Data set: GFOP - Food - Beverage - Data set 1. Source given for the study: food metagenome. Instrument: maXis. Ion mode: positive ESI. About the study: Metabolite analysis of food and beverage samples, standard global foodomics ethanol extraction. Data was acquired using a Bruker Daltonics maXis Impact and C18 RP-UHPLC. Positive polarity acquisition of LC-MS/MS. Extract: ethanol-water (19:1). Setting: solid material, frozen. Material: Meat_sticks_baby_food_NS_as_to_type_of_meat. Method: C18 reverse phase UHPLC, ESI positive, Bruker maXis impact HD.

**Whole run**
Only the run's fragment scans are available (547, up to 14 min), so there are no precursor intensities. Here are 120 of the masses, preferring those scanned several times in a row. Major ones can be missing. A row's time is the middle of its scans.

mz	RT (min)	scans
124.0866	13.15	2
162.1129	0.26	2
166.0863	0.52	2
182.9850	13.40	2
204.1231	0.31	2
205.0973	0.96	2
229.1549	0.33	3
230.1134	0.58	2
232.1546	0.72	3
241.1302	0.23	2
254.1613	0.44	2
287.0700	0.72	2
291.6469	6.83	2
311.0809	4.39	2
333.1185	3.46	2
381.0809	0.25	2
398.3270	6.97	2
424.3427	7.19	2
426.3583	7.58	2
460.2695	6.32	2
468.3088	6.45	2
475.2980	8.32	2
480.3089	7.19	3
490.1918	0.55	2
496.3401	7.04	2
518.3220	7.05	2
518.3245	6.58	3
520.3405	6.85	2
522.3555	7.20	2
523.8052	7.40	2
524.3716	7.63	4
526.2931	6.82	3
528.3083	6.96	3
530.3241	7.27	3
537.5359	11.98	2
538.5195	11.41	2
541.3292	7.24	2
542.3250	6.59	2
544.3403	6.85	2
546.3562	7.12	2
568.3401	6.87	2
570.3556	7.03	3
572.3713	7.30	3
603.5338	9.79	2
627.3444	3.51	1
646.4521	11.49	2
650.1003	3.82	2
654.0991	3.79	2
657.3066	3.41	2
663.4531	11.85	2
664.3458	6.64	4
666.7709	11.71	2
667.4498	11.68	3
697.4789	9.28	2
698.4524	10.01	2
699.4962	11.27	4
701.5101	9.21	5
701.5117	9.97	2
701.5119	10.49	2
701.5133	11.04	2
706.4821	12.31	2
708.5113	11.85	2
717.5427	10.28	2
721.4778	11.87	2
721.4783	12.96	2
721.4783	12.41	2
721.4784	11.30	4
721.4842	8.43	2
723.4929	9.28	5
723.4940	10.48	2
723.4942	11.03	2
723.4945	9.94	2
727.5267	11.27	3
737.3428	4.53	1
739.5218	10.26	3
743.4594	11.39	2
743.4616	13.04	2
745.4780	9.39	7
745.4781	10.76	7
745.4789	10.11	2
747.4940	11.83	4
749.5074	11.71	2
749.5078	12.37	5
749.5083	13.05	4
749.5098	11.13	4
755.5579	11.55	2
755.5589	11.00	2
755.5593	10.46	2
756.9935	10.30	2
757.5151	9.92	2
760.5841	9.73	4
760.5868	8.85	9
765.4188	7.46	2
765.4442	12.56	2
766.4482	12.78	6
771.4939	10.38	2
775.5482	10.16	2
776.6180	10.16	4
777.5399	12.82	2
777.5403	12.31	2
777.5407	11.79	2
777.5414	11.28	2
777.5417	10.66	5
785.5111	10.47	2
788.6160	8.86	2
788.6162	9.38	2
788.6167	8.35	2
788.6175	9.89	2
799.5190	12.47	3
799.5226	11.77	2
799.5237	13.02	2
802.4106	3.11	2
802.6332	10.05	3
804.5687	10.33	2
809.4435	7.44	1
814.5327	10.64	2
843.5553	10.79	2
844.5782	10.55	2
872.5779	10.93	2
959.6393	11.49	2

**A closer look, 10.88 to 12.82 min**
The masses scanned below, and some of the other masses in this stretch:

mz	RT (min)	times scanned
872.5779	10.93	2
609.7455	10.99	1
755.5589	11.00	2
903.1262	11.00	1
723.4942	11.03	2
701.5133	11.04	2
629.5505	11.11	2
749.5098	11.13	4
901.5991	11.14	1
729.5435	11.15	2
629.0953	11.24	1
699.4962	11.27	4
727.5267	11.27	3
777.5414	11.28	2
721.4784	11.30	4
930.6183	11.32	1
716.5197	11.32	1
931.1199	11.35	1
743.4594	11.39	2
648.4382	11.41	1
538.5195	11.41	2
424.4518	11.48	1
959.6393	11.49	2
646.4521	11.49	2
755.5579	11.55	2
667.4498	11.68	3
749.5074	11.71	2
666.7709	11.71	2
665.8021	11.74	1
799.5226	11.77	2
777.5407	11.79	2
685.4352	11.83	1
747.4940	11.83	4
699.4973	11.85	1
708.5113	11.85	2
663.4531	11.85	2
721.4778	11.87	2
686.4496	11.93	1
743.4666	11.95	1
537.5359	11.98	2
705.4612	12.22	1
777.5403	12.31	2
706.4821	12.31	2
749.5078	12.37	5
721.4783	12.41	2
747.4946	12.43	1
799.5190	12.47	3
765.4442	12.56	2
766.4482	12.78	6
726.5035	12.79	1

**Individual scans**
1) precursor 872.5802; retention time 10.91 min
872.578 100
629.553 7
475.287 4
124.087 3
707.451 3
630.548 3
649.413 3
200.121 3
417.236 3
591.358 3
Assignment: Best ion formula, uncertain: C50H83NO9P+. A better scan would help confirm this. (p = 0.71).
Peaks:
872.578 C50H83NO9P+ (precursor)
591.358 C36H49NO6+•
475.287 C34H37NO+•

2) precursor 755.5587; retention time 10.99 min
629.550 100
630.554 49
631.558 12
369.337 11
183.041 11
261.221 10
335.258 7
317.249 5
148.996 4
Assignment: Likely formula C43H79O8P ([M+H]+, ion C43H80O8P+). (p = 0.98). Likely class: Glycerophospholipids.
Peaks:
629.550 C41H73O4+
369.337 C23H45O3+
335.258 C21H35O3+
317.249 C21H33O2+
261.221 C18H29O+
183.041 C5H12O5P+

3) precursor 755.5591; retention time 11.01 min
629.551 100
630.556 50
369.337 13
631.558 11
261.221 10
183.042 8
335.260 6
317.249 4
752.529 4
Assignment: Likely formula C43H79O8P ([M+H]+, ion C43H80O8P+). (p = 0.98). Likely class: Glycerophospholipids.
Peaks:
629.551 C41H73O4+
369.337 C23H45O3+
261.221 C18H29O+
183.042 C5H12O5P+

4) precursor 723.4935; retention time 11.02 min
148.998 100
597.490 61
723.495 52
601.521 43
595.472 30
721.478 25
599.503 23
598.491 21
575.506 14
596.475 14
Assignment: [M+Na]+ of C39H73O8P; a weak lead is CCCCCC=CCC=CCCCCCCCC(=O)OCC(COP(=O)(O)OCC)OC(=O)CCCCCCCCCCCCCCC or something close to it. (p = 0.51). Likely class: Glycerophospholipids. This ion alone may not settle the call.
Peaks:
723.495 C39H73NaO8P+ (precursor)
599.503 C37H68NaO4+
575.506 C37H67O4+
148.998 C2H7NaO4P+

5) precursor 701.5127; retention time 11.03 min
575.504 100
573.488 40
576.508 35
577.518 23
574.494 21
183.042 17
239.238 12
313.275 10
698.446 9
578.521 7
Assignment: Appears at about the same time as scan 4, and together they fit one molecule, C39H73O8P, as [M+Na]+ there and [M+H]+ here. Going by this scan only: [M+H]+ of C39H73O8P; a weak lead is 1-palmitoyl-2-linoleoyl-glycero-3-phosphoethanol, CCCCCC=CCC=CCCCCCCCC(=O)OC(COC(=O)CCCCCCCCCCCCCCC)COP(=O)(O)OCC or something close to it. (p = 0.54).
Peaks:
577.518 C37H69O4+
575.504 C37H67O4+
574.494 C37H66O4+•
573.488 C37H65O4+
313.275 C19H37O3+
183.042 C5H12O5P+

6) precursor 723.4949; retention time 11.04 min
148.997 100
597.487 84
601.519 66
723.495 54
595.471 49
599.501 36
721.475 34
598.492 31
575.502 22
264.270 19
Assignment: Best ion formula, uncertain: C39H73NaO8P+. This ion alone may not settle the call. (p = 0.66).
Peaks:
723.495 C39H73NaO8P+ (precursor)
601.519 C37H70NaO4+
599.501 C37H68NaO4+
148.997 C2H7NaO4P+

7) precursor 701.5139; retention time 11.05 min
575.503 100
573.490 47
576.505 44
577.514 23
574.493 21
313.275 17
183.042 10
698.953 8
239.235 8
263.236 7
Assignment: Elutes with scan 4, and the two masses fit one molecule, C39H73O8P, as [M+Na]+ there and [M+H]+ here. Without that clue: [M+H]+ of C39H73O8P; a weak lead is 1-palmitoyl-2-linoleoyl-glycero-3-phosphoethanol, CCCCCC=CCC=CCCCCCCCC(=O)OC(COC(=O)CCCCCCCCCCCCCCC)COP(=O)(O)OCC or something close to it. (p = 0.54). Likely class: Glycerophospholipids.
Peaks:
575.503 C37H67O4+
573.490 C37H65O4+
313.275 C19H37O3+
263.236 C18H31O+
183.042 C5H12O5P+

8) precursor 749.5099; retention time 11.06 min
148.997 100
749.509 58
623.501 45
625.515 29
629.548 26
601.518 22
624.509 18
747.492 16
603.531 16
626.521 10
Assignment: Likely formula C41H75O8P ([M+Na]+, ion C41H75NaO8P+). (p = 0.93). Likely class: Glycerophospholipids.
Peaks:
749.509 C41H75NaO8P+ (precursor)
629.548 C39H74NaO4+
625.515 C39H70NaO4+
603.531 C37H72NaO4+
148.997 C2H7NaO4P+

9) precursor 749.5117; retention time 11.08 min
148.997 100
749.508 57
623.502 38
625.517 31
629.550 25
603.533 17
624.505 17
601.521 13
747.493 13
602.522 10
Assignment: Likely formula C41H75O8P ([M+Na]+, ion C41H75NaO8P+). (p = 0.93). Likely class: Glycerophospholipids.
Peaks:
749.508 C41H75NaO8P+ (precursor)
629.550 C39H74NaO4+
625.517 C39H70NaO4+
601.521 C39H69O4+
148.997 C2H7NaO4P+

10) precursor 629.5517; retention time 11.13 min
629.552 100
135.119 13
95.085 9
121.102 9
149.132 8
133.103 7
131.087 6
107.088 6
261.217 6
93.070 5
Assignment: Best ion formula, uncertain: C41H73O4+.

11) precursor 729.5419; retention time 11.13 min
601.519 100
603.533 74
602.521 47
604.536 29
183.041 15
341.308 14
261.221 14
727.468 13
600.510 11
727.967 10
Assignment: [M+H]+ of C41H77O8P; a weak lead is CCCCCC=CCC=CCCCCCCCC(=O)OC(COC(=O)CCCCCCCCCCCCCCCCC)COP(=O)(O)OCC or something close to it. (p = 0.62).
Peaks:
603.533 C39H71O4+
601.519 C39H69O4+
600.510 C39H68O4+•
261.221 C18H29O+
183.041 C5H12O5P+

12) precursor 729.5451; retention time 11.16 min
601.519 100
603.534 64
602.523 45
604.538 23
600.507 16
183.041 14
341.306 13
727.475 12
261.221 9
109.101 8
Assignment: [M+H]+ of C41H77O8P; a weak lead is CCCCCC=CCC=CCCCCCCCC(=O)OC(COC(=O)CCCCCCCCCCCCCCCCC)COP(=O)(O)OCC or something close to it. (p = 0.62).
Peaks:
603.534 C39H71O4+
601.519 C39H69O4+
341.306 C21H41O3+
261.221 C18H29O+
183.041 C5H12O5P+
109.101 C8H13+

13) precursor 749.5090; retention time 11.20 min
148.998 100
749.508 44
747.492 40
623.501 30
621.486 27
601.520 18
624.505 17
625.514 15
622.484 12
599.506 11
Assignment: [M+Na]+ of C41H75O8P; a weak lead is CCCCCC=CCC=CCCCCCCCC(=O)OC(COC(=O)CCCCCCCC=CCCCCCCCC)COP(=O)(O)OCC or something close to it. (p = 0.50). Likely class: Glycerophospholipids.
Peaks:
749.508 C41H75NaO8P+ (precursor)
625.514 C39H70NaO4+
601.520 C39H69O4+
148.998 C2H7NaO4P+

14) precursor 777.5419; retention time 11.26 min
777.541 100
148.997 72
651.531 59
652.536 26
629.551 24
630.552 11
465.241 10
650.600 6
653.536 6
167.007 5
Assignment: Likely formula C43H79O8P ([M+Na]+, ion C43H79NaO8P+). (p = 0.98). Likely class: Glycerophospholipids.
Peaks:
777.541 C43H79NaO8P+ (precursor)
629.551 C41H73O4+
167.007 C2H9NaO5P+
148.997 C2H7NaO4P+

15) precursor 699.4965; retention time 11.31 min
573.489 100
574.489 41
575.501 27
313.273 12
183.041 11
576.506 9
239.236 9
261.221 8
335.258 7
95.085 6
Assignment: [M+H]+ of C39H71O8P; a weak lead is CCC=CCC=CCC=CCCCCCCCC(=O)OC(COC(=O)CCCCCCCCCCCCCCC)COP(=O)(O)OCC or something close to it. (p = 0.68). Likely class: Glycerophospholipids.
Peaks:
575.501 C37H67O4+
573.489 C37H65O4+
335.258 C21H35O3+
313.273 C19H37O3+
261.221 C18H29O+
239.236 C16H31O+
183.041 C5H12O5P+
95.085 C7H11+

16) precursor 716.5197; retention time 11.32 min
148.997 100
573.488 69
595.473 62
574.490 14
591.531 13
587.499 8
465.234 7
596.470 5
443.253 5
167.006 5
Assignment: Best ion formula, uncertain: C39H75NO8P+. (p = 0.76).
Peaks:
595.473 C35H66NO4P+•
573.488 C37H65O4+

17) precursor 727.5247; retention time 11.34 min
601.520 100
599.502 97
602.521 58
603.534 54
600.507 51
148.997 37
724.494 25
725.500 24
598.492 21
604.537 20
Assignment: Likely formula C41H75O8P ([M+H]+, ion C41H76O8P+). (p = 0.90).
Peaks:
603.534 C39H71O4+
601.520 C39H69O4+
599.502 C39H67O4+

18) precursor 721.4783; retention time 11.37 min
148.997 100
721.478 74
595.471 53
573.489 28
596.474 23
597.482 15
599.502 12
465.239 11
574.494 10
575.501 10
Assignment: Comes out with scan 15, and the two masses fit one molecule, C39H71O8P, as [M+H]+ there and [M+Na]+ here. So this ion is probably C39H71NaO8P+.
Peaks:
721.478 C39H71NaO8P+ (precursor)
599.502 C37H68NaO4+
597.482 C37H66NaO4+
573.489 C37H65O4+
465.239 C23H39NaO6P+
148.997 C2H7NaO4P+

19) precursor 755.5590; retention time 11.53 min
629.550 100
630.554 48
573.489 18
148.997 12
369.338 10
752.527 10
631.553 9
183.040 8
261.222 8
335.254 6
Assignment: Likely formula C43H79O8P ([M+H]+, ion C43H80O8P+). (p = 0.97). Likely class: Glycerophospholipids.
Peaks:
629.550 C41H73O4+
573.489 C37H65O4+
369.338 C23H45O3+

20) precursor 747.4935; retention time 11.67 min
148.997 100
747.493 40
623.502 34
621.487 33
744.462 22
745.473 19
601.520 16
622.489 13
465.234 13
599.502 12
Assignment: Likely formula C41H73O8P ([M+Na]+, ion C41H73NaO8P+). (p = 0.93). Likely class: Glycerophospholipids.
Peaks:
747.493 C41H73NaO8P+ (precursor)
623.502 C39H68NaO4+
601.520 C39H69O4+
148.997 C2H7NaO4P+

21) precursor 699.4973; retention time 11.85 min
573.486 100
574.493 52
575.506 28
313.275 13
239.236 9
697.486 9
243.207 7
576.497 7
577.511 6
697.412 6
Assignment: [M+H]+ of C39H71O8P; a weak lead is CCC=CCC=CCC=CCCCCCCCC(=O)OC(COC(=O)CCCCCCCCCCCCCCC)COP(=O)(O)OCC or something close to it. (p = 0.66).
Peaks:
574.493 C37H66O4+•
573.486 C37H65O4+
239.236 C16H31O+

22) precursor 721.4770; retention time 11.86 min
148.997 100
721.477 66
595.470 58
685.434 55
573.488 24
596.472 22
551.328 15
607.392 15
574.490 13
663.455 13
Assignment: Comes out with scan 21, and the two masses fit one molecule, C39H71O8P, as [M+H]+ there and [M+Na]+ here. That would make the ion C39H71NaO8P+.
Peaks:
721.477 C39H71NaO8P+ (precursor)
573.488 C37H65O4+
148.997 C2H7NaO4P+

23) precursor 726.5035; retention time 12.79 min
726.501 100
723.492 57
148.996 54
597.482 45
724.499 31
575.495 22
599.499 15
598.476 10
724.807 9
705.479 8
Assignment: The ion is C38H74NNaO8P+. This ion alone may not settle the call.

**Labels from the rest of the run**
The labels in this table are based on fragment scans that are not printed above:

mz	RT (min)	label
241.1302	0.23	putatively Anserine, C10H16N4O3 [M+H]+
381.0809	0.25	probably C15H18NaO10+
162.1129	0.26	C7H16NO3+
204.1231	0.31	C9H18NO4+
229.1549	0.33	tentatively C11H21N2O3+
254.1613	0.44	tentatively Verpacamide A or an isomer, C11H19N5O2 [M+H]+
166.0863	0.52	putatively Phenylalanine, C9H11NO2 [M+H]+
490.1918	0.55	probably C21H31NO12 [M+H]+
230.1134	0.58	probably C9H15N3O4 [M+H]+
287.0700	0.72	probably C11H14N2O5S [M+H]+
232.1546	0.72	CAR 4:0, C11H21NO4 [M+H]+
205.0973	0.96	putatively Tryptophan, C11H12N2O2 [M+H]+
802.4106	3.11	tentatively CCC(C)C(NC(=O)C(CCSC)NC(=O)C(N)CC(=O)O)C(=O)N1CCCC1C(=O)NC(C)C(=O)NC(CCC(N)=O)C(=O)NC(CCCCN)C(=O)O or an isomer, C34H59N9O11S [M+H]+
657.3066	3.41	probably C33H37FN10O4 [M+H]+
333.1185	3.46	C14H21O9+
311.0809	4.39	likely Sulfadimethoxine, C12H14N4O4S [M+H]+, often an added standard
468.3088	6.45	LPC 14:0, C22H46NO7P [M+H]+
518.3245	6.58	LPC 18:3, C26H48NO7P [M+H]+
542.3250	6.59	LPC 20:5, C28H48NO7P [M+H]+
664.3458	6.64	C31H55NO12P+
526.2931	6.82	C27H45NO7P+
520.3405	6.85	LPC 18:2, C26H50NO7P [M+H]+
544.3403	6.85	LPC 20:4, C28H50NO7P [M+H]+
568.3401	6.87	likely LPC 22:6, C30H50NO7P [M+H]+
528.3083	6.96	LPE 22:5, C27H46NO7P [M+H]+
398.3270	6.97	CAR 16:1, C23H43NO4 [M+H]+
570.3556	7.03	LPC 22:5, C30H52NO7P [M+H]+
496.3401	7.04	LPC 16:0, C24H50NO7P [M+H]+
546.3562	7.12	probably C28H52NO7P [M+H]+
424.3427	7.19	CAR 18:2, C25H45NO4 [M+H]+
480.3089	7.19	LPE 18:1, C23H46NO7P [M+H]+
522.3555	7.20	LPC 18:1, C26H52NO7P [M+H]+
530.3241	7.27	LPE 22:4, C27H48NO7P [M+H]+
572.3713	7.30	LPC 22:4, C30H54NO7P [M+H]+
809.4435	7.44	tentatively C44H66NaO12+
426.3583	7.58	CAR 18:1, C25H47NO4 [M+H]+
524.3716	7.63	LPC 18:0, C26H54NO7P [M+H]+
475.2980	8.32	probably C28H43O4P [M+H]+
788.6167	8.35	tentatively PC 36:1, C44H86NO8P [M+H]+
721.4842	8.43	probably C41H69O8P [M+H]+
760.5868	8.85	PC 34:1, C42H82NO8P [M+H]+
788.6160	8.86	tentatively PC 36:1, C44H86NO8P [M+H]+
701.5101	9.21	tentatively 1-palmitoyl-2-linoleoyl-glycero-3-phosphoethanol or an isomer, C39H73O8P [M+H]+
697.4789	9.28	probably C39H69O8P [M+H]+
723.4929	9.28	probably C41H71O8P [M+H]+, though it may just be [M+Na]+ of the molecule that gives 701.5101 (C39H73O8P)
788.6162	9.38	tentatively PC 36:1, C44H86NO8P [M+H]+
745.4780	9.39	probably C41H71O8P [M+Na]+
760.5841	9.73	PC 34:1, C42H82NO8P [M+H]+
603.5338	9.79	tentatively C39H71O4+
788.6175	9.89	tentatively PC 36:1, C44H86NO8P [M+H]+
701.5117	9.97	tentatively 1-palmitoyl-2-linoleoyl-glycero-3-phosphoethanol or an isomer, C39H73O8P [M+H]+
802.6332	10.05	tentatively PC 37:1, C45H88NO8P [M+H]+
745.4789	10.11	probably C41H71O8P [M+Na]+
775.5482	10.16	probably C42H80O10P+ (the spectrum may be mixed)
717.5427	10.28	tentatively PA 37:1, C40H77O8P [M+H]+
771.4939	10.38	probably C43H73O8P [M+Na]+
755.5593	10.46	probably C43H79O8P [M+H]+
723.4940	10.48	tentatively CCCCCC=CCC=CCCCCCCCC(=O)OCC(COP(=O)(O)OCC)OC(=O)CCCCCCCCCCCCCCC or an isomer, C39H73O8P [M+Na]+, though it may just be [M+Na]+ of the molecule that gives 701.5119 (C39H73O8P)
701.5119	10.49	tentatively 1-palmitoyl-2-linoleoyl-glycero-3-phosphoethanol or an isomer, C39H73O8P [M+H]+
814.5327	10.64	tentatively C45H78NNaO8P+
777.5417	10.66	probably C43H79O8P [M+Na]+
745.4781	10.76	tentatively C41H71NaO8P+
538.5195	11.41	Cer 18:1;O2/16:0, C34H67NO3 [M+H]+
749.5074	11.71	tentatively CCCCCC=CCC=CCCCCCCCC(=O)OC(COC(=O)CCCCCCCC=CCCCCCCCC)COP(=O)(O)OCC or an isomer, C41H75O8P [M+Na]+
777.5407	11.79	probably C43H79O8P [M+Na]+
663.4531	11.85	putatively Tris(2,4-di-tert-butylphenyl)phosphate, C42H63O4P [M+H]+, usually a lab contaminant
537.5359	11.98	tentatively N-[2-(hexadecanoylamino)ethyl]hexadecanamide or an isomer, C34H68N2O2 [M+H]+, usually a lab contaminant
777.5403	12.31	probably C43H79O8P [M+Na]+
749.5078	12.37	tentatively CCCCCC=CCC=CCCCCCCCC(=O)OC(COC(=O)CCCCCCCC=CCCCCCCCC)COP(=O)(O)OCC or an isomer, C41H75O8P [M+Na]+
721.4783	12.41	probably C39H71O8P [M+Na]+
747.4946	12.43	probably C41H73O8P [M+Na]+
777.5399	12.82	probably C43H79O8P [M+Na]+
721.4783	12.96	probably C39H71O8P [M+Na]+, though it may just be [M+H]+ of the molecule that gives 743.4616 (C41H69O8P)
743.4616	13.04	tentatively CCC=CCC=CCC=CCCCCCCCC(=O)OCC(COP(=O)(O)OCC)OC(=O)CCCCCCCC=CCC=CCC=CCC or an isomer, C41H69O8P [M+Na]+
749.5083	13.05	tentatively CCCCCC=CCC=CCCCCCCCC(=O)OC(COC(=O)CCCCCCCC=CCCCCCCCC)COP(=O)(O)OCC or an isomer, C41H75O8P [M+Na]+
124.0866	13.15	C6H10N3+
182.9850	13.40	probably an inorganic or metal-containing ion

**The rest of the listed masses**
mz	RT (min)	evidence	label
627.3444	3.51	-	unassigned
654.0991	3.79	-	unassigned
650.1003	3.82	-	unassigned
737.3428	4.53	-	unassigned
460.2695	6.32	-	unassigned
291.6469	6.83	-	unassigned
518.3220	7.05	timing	probably [M+Na]+ of the molecule that gives 496.3401 (LPC 16:0)
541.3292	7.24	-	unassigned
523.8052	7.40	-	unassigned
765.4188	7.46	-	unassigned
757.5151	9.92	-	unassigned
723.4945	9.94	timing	probably [M+Na]+ of the molecule that gives 701.5117 (C39H73O8P)
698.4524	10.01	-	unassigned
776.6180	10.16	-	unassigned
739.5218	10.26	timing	probably [M+Na]+ of the molecule that gives 717.5427 (tentatively PA 37:1)
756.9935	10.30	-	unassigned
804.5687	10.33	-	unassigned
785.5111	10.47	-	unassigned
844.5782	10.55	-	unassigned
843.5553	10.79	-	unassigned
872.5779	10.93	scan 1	tentatively C50H83NO9P+
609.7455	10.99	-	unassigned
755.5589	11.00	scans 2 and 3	probably C43H79O8P [M+H]+
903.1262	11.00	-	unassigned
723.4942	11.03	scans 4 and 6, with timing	tentatively CCCCCC=CCC=CCCCCCCCC(=O)OCC(COP(=O)(O)OCC)OC(=O)CCCCCCCCCCCCCCC or an isomer, C39H73O8P [M+Na]+, though it may just be [M+Na]+ of the molecule that gives 701.5133 (C39H73O8P)
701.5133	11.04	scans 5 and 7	tentatively 1-palmitoyl-2-linoleoyl-glycero-3-phosphoethanol or an isomer, C39H73O8P [M+H]+
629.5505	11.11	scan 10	tentatively C41H73O4+
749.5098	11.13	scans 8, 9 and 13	tentatively CCCCCC=CCC=CCCCCCCCC(=O)OC(COC(=O)CCCCCCCC=CCCCCCCCC)COP(=O)(O)OCC or an isomer, C41H75O8P [M+Na]+
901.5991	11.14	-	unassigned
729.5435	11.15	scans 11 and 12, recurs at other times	tentatively CCCCCC=CCC=CCCCCCCCC(=O)OC(COC(=O)CCCCCCCCCCCCCCCCC)COP(=O)(O)OCC or an isomer, C41H77O8P [M+H]+ (perhaps background, or a peak's tail)
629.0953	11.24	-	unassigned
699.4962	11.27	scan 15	tentatively CCC=CCC=CCC=CCCCCCCCC(=O)OC(COC(=O)CCCCCCCCCCCCCCC)COP(=O)(O)OCC or an isomer, C39H71O8P [M+H]+
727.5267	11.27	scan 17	probably C41H75O8P [M+H]+
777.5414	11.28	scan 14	probably C43H79O8P [M+Na]+
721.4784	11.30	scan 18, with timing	probably [M+Na]+ of the molecule that gives 699.4962 (C39H71O8P)
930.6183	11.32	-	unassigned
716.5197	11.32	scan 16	tentatively C39H75NO8P+
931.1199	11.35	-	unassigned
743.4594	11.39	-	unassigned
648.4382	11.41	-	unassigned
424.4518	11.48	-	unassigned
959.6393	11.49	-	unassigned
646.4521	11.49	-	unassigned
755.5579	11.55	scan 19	probably C43H79O8P [M+H]+
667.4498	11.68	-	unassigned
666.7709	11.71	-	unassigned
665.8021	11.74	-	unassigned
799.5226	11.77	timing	probably [M+2Na-H]+ of the molecule that gives 777.5407 (C43H79O8P)
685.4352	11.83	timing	probably [M+Na]+ of the molecule that gives 663.4531 (putatively Tris(2,4-di-tert-butylphenyl)phosphate), usually a lab contaminant
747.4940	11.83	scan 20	probably C41H73O8P [M+Na]+
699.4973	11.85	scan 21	tentatively CCC=CCC=CCC=CCCCCCCCC(=O)OC(COC(=O)CCCCCCCCCCCCCCC)COP(=O)(O)OCC or an isomer, C39H71O8P [M+H]+
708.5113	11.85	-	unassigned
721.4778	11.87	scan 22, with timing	probably [M+Na]+ of the molecule that gives 699.4973 (C39H71O8P)
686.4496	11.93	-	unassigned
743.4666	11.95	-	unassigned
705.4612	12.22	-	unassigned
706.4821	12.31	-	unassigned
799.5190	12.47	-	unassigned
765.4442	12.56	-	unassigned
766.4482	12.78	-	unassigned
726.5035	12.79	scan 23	probably C38H74NNaO8P+
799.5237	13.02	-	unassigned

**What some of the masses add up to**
- At 7.04 min, 2 masses probably come from one molecule, LPC 16:0 (C24H50NO7P): 496.3401 [M+H]+ and 518.3220 [M+Na]+.
- At 9.97 min, 2 masses probably come from one molecule, tentatively 1-palmitoyl-2-linoleoyl-glycero-3-phosphoethanol or an isomer (C39H73O8P): 701.5117 [M+H]+ and 723.4945 [M+Na]+.
- At 10.28 min, 2 masses probably come from one molecule, tentatively PA 37:1 (C40H77O8P): 717.5427 [M+H]+ and 739.5218 [M+Na]+.
- At 11.27 min, 2 masses probably come from one molecule, tentatively CCC=CCC=CCC=CCCCCCCCC(=O)OC(COC(=O)CCCCCCCCCCCCCCC)COP(=O)(O)OCC or an isomer (C39H71O8P): 699.4962 [M+H]+ and 721.4784 [M+Na]+.
- At 11.79 min, 2 masses probably come from one molecule, C43H79O8P: 777.5407 [M+Na]+ and 799.5226 [M+2Na-H]+.
- At 11.85 min, 2 masses probably come from one molecule, tentatively CCC=CCC=CCC=CCCCCCCCC(=O)OC(COC(=O)CCCCCCCCCCCCCCC)COP(=O)(O)OCC or an isomer (C39H71O8P): 699.4973 [M+H]+ and 721.4778 [M+Na]+.
- At 11.85 min, 2 masses probably come from one molecule, putatively Tris(2,4-di-tert-butylphenyl)phosphate (C42H63O4P), usually a lab contaminant: 663.4531 [M+H]+ and 685.4352 [M+Na]+.